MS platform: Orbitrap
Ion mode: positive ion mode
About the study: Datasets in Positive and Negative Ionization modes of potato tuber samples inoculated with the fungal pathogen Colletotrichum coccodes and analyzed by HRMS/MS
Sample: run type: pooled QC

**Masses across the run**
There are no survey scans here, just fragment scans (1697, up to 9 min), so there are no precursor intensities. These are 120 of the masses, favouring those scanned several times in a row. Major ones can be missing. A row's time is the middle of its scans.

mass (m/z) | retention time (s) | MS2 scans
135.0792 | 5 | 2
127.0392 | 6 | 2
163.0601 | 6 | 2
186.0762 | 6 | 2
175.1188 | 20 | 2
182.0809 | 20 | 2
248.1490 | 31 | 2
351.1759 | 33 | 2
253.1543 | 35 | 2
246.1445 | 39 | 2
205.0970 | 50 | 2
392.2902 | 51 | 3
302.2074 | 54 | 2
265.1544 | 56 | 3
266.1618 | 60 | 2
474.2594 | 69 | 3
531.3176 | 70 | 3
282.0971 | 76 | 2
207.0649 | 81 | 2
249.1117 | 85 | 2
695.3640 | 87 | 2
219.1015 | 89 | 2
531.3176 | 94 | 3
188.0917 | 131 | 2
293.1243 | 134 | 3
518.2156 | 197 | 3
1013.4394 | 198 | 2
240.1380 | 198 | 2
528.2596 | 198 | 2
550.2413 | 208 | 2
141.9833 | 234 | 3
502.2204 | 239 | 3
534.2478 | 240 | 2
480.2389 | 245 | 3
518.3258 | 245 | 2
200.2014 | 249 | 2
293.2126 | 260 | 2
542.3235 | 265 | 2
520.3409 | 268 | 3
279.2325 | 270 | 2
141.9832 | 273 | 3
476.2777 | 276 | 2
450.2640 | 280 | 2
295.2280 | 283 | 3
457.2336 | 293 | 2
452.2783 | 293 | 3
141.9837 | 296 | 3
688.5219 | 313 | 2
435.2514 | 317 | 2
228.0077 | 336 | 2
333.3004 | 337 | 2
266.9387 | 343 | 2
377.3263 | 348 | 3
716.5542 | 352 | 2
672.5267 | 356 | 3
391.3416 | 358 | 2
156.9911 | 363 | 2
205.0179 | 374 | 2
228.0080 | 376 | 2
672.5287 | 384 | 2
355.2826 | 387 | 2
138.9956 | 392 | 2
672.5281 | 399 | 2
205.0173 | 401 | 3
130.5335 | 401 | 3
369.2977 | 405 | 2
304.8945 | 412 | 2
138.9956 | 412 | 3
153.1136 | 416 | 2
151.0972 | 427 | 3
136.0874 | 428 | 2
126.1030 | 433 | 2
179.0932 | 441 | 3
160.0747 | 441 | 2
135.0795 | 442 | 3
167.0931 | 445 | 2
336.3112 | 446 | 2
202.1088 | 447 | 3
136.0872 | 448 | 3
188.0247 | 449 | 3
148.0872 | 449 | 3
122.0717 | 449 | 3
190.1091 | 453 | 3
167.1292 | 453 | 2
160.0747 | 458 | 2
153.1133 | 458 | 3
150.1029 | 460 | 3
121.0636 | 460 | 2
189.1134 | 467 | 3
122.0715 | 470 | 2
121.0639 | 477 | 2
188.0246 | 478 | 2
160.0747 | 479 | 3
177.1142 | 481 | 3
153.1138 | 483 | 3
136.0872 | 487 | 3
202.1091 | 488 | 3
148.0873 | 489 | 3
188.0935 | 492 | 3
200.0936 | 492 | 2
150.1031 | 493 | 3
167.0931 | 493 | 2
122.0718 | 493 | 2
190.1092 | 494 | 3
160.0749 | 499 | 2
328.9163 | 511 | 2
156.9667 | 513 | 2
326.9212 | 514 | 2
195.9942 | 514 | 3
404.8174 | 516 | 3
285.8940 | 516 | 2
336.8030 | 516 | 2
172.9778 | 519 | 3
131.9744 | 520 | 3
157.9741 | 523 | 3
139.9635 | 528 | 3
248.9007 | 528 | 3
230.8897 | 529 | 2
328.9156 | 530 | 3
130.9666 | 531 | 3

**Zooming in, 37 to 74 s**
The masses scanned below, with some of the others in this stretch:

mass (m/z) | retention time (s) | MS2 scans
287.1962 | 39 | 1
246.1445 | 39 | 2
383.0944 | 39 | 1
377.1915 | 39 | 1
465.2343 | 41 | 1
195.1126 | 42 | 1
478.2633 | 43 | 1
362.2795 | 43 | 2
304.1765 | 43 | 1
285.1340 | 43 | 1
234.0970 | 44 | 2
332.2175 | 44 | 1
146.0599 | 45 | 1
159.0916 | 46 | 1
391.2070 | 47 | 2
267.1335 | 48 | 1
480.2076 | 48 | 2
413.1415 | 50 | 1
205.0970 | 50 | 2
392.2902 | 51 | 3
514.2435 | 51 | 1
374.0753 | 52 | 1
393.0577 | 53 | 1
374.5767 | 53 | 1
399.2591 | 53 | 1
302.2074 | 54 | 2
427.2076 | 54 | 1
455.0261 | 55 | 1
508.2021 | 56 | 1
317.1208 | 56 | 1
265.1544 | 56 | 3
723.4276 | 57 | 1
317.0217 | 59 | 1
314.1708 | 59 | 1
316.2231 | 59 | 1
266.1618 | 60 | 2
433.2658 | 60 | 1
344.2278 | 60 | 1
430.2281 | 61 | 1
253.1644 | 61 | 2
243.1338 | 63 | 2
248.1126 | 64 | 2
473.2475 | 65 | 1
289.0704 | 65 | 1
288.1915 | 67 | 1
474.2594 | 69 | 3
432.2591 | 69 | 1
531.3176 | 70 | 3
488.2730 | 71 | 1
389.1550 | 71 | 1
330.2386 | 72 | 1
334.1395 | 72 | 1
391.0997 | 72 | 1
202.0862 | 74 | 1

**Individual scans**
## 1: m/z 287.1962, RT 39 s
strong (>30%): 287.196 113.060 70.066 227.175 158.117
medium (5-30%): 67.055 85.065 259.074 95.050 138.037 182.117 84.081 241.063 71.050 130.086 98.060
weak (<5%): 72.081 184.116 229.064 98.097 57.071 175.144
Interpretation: Neutral losses: C2H4O2 to 227.175. Fragment formulas: 227.175 C12H23N2O2+, 158.117 C8H16NO2+, 113.060 C6H9O2+, 70.066 C4H8N+. Ion formula probably C14H27N2O4+.

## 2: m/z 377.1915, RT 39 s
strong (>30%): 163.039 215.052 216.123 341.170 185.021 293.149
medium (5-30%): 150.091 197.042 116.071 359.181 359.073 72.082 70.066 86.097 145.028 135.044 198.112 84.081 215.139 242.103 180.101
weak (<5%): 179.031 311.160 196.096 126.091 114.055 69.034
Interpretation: Neutral losses: H2O to 359.181, 2 H2O to 341.170. Peaks explained: 341.170 C16H25N2O6+, 216.123 C10H18NO4+, 215.052 C4H11N2O8+, 163.039 C9H7O3+. Ion C16H29N2O8+, likely [M+H]+ of C16H28N2O8; structure open. Likely class: Carboxylic acids and derivatives.

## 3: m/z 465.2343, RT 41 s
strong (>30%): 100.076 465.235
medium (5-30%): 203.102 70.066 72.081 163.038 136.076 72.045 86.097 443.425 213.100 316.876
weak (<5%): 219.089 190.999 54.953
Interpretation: By mass alone: 100.076 C5H10NO+, 86.097 C5H12N+, 72.081 C4H10N+, 72.045 C3H6NO+, 70.066 C4H8N+. Ranked ion formulas (unconfirmed): C22H33N4O7+ 0.23. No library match.

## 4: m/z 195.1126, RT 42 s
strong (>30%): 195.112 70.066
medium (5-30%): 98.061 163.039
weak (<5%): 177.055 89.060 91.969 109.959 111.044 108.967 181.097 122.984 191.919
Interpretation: Assigned product ions: 181.097 C9H13N2O2+, 111.044 C6H7O2+, 98.061 C5H8NO+, 70.066 C4H8N+. Tentatively O=C1C2CCCN2C(=O)C2CCCN12 or a related isomer (C10H14N2O2, [M+H]+). Likely class: Carboxylic acids and derivatives.

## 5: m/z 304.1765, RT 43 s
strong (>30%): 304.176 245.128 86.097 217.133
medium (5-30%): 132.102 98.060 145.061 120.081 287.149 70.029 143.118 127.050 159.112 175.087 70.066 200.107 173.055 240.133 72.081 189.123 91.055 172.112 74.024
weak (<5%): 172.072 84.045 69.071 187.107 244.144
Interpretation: [M+H]+ of C15H21N5O2; probably N=C(N)NCCCC1NC(=O)C(Cc2ccccc2)NC1=O or a near isomer.

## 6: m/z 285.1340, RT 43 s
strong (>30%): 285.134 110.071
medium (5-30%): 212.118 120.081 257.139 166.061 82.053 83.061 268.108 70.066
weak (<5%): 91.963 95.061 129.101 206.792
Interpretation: Neutral losses: CO to 257.139. Assigned ions: 212.118 C13H14N3+, 110.071 C5H8N3+. [M+H]+ of C15H16N4O2; probably CYCLO(-HIS-PHE), O=C1NC(Cc2cnc[nH]2)C(=O)NC1Cc1ccccc1 or a near isomer.

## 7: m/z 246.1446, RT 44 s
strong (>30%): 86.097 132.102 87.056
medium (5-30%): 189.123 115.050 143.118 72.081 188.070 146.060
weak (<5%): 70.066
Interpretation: Fragment formulas: 132.102 C6H14NO2+, 86.097 C5H12N+. Tentatively Gly-Gly-Leu, CC(C)CC(NC(=O)CNC(=O)CN)C(=O)O or a related isomer (C10H19N3O4, [M+H]+). Likely class: Carboxylic acids and derivatives.

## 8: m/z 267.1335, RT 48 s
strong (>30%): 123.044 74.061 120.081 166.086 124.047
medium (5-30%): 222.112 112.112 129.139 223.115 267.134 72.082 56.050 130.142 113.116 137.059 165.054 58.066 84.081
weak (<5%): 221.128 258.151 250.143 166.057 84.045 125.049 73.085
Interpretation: Neutral losses: CH3NO to 222.112. Fragment formulas: 123.044 C7H7O2+, 120.081 C8H10N+, 74.061 C3H8NO+. [M+H]+ of C13H18N2O4; probably H-Thr-Phe-OH, CC(O)C(N)C(=O)NC(Cc1ccccc1)C(=O)O or a near isomer.
Ranked candidates for C13H18N2O4 [M+H]+: H-Thr-Phe-OH, CC(O)C(N)C(=O)NC(Cc1ccccc1)C(=O)O, p=37%; other, p=63%

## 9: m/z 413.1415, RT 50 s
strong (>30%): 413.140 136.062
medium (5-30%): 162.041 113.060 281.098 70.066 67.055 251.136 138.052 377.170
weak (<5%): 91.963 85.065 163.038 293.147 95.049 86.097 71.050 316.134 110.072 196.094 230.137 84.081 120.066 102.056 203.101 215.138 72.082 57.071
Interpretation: Neutral losses: C5H8O4 to 281.098. Assigned product ions: 162.041 C6H4N5O+, 136.062 C5H6N5+. [M+H]+ of C15H20N6O8; best candidate, uncertain: N6-Threonylcarbamoyladenosine, CC(O)C(NC(=O)Nc1ncnc2c1ncn2C1OC(CO)C(O)C1O)C(=O)O. Likely class: Purine nucleosides.
Ranked candidates for C15H20N6O8 [M+H]+: N6-Threonylcarbamoyladenosine, CC(O)C(NC(=O)Nc1ncnc2c1ncn2C1OC(CO)C(O)C1O)C(=O)O, p=59%; CC(O)C(N)C(=O)OC(=O)Nc1ncnc2c1ncn2C1OC(CO)C(O)C1O, p=6%; CC(O)C(NC(=O)Nc1ncnc2nc[nH]c12)C(=O)OC1OC(CO)C(O)C1O, p=4%; other, p=31%

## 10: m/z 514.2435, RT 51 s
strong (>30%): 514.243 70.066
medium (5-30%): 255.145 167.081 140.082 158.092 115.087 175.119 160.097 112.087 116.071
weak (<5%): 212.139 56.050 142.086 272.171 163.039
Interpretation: By mass alone: 160.097 C7H14NO3+, 158.092 C6H12N3O2+, 140.082 C6H10N3O+, 115.087 C5H11N2O+, 70.066 C4H8N+. No confident formula. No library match.

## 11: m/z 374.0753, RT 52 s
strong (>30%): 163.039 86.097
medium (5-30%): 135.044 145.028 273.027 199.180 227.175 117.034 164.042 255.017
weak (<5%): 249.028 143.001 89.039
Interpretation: Ranked ion formulas (unconfirmed): C11H20NO11S+ 0.72; C13H17N3O8P+ 0.23. If right, neutral C11H19NO11S, [M+H]+. If C11H20NO11S+: assigned product ions: 163.039 C9H7O3+, 145.028 C9H5O2+, 135.044 C8H7O2+, 86.097 C5H12N+. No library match.

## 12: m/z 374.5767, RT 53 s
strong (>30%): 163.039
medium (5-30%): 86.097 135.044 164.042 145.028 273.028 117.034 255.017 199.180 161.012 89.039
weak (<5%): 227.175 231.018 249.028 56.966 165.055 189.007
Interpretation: By mass alone: 89.039 C7H5+, 86.097 C5H12N+. No confident formula. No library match.

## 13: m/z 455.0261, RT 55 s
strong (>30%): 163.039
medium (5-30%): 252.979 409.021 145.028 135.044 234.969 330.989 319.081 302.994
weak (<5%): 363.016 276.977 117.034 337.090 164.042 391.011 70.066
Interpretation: Neutral losses: CH2O2 to 409.021. Ranked ion formulas (unconfirmed): C12H16N4O11PS+ 0.09. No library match.

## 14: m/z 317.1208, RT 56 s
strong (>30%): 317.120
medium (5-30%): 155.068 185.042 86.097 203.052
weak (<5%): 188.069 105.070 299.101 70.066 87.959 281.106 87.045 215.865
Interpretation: Neutral losses: C6H10O5 to 155.068. By mass alone: 105.070 C8H9+, 86.097 C5H12N+. No confident formula. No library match.

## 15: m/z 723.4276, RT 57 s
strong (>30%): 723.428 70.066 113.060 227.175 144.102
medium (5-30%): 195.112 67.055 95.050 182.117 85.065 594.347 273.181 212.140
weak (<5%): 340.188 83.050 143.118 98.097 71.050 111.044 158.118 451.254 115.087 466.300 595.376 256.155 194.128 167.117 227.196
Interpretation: Assigned ions: 227.175 C12H23N2O2+, 113.060 C6H9O2+, 70.066 C4H8N+. Ion C35H59N6O10+, likely [M+H]+ of C35H58N6O10; structure open.
Ranked candidates for C35H58N6O10 [M+H]+: CC(=CC(=O)NCCCC(C(=O)OCCC(C)=CC(=O)NCCCC1N=C(O)C(CCCN(O)C(=O)C=C(C)CCO)N=C1O)N(C)C)CCO (in silico), p=12%; CC(=CC(=O)NCCCC1N=C(O)C(CCCNC(=O)C=C(C)CCOC(=O)C(CCCN(O)C(=O)C=C(C)CCO)N(C)C)N=C1O)CCO (in silico), p=3%; other, p=85%

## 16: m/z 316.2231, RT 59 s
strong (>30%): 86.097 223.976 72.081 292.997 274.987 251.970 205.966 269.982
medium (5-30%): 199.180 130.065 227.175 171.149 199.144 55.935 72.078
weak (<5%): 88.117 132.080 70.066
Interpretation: Ion formula probably C15H30N3O4+. A better scan would help confirm this.
Ranked candidates for C15H29N3O4 [M+H]+: Ile-Ile-Ala, CCC(C)C(N)C(=O)NC(C(=O)NC(C)C(=O)O)C(C)CC, p=9%; Leu-Ile-Ala, CCC(C)C(NC(=O)C(N)CC(C)C)C(=O)NC(C)C(=O)O, p=7%; Leu-Leu-Ala, CC(C)CC(N)C(=O)NC(CC(C)C)C(=O)NC(C)C(=O)O, p=5%; Ile-Leu-Ala, CCC(C)C(N)C(=O)NC(CC(C)C)C(=O)NC(C)C(=O)O, p=4%; other, p=75%

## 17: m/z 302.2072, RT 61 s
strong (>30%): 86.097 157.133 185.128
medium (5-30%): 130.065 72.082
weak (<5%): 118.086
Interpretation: Assigned ions: 185.128 C9H17N2O2+, 157.133 C8H17N2O+, 86.097 C5H12N+. Tentatively Ala-Ile-Val, CCC(C)C(NC(=O)C(C)N)C(=O)NC(C(=O)O)C(C)C or a related isomer (C14H27N3O4, [M+H]+).

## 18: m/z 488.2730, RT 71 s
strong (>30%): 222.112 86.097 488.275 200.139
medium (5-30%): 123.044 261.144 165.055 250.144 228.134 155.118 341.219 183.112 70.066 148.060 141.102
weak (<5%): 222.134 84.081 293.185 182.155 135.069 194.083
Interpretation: Ion C21H38N5O8+, likely [M+H]+ of C21H37N5O8; structure open. A better scan would help confirm this.

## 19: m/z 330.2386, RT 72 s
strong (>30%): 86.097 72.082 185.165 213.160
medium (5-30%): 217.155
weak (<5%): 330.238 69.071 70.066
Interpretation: Assigned ions: 217.155 C10H21N2O3+, 213.160 C11H21N2O2+, 185.165 C10H21N2O+, 86.097 C5H12N+, 72.082 C4H10N+. Ion C16H32N3O4+, likely [M+H]+ of C16H31N3O4; structure open. Likely class: Polypeptides.
Ranked candidates for C16H31N3O4 [M+H]+: Leu-Val-Val, CC(C)CC(N)C(=O)NC(C(=O)NC(C(=O)O)C(C)C)C(C)C, p=11%; Ile-Val-Val, CCC(C)C(N)C(=O)NC(C(=O)NC(C(=O)O)C(C)C)C(C)C, p=5%; Val-Ile-Val, CCC(C)C(NC(=O)C(N)C(C)C)C(=O)NC(C(=O)O)C(C)C, p=5%; Val-Leu-Val, CC(C)CC(NC(=O)C(N)C(C)C)C(=O)NC(C(=O)O)C(C)C, p=3%; other, p=76%

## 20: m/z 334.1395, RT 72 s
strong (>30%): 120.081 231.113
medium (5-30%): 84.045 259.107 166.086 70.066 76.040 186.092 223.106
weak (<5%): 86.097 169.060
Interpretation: Neutral losses: C2H5NO2 to 259.107. Fragments: 231.113 C13H15N2O2+, 120.081 C8H10N+. Tentatively Glu-Phe-Gly, NC(CCC(=O)O)C(=O)NC(Cc1ccccc1)C(=O)NCC(=O)O or a related isomer (C16H21N3O6, [M+H-H2O]+). Likely class: Polypeptides.

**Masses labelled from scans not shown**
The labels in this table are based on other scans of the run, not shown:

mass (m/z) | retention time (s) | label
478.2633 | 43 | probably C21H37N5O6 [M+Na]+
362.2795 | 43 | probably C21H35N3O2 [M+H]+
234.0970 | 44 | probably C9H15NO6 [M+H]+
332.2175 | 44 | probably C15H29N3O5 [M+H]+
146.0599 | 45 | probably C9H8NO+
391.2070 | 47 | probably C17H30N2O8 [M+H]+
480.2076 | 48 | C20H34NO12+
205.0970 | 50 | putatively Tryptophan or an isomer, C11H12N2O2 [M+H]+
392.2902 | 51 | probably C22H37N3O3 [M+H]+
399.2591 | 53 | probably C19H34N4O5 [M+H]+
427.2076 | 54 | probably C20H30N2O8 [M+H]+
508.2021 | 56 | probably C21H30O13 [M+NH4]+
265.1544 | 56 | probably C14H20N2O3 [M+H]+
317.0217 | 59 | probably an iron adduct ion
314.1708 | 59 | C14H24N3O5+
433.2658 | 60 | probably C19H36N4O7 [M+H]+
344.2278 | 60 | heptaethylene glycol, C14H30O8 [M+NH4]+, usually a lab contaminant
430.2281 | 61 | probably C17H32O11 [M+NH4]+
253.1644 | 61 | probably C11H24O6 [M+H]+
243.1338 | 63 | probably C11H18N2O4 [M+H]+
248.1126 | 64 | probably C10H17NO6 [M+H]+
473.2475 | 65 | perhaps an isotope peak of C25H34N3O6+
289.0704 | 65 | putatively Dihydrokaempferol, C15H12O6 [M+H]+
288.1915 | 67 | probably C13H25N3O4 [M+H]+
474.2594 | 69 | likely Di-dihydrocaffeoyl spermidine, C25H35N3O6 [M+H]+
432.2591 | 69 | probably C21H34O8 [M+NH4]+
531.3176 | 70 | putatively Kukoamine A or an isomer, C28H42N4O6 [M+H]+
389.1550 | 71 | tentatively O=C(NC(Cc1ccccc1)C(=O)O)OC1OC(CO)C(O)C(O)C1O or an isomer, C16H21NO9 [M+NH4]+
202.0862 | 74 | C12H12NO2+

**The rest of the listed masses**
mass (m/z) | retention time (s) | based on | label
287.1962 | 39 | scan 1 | tentatively C14H27N2O4+
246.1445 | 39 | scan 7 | tentatively Gly-Gly-Leu or an isomer, C10H19N3O4 [M+H]+
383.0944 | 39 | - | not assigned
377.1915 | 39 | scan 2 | probably C16H28N2O8 [M+H]+
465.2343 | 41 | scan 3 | not assigned
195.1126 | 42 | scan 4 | tentatively O=C1C2CCCN2C(=O)C2CCCN12 or an isomer, C10H14N2O2 [M+H]+
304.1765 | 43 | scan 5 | likely N=C(N)NCCCC1NC(=O)C(Cc2ccccc2)NC1=O or an isomer, C15H21N5O2 [M+H]+
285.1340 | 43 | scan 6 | likely CYCLO(-HIS-PHE) or an isomer, C15H16N4O2 [M+H]+
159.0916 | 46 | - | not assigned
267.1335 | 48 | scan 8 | likely H-Thr-Phe-OH or an isomer, C13H18N2O4 [M+H]+
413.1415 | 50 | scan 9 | tentatively N6-Threonylcarbamoyladenosine, C15H20N6O8 [M+H]+
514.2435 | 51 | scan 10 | not assigned
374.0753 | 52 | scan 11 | not assigned
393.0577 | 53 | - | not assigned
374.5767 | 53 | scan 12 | not assigned
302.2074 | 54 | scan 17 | tentatively Ala-Ile-Val or an isomer, C14H27N3O4 [M+H]+
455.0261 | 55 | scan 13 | not assigned
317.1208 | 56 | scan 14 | not assigned
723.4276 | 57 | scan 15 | probably C35H58N6O10 [M+H]+
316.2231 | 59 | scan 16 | tentatively C15H30N3O4+
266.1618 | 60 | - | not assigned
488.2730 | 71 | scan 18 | probably C21H37N5O8 [M+H]+
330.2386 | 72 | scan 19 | probably C16H31N3O4 [M+H]+
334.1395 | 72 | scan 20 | tentatively Glu-Phe-Gly or an isomer, C16H21N3O6 [M+H-H2O]+
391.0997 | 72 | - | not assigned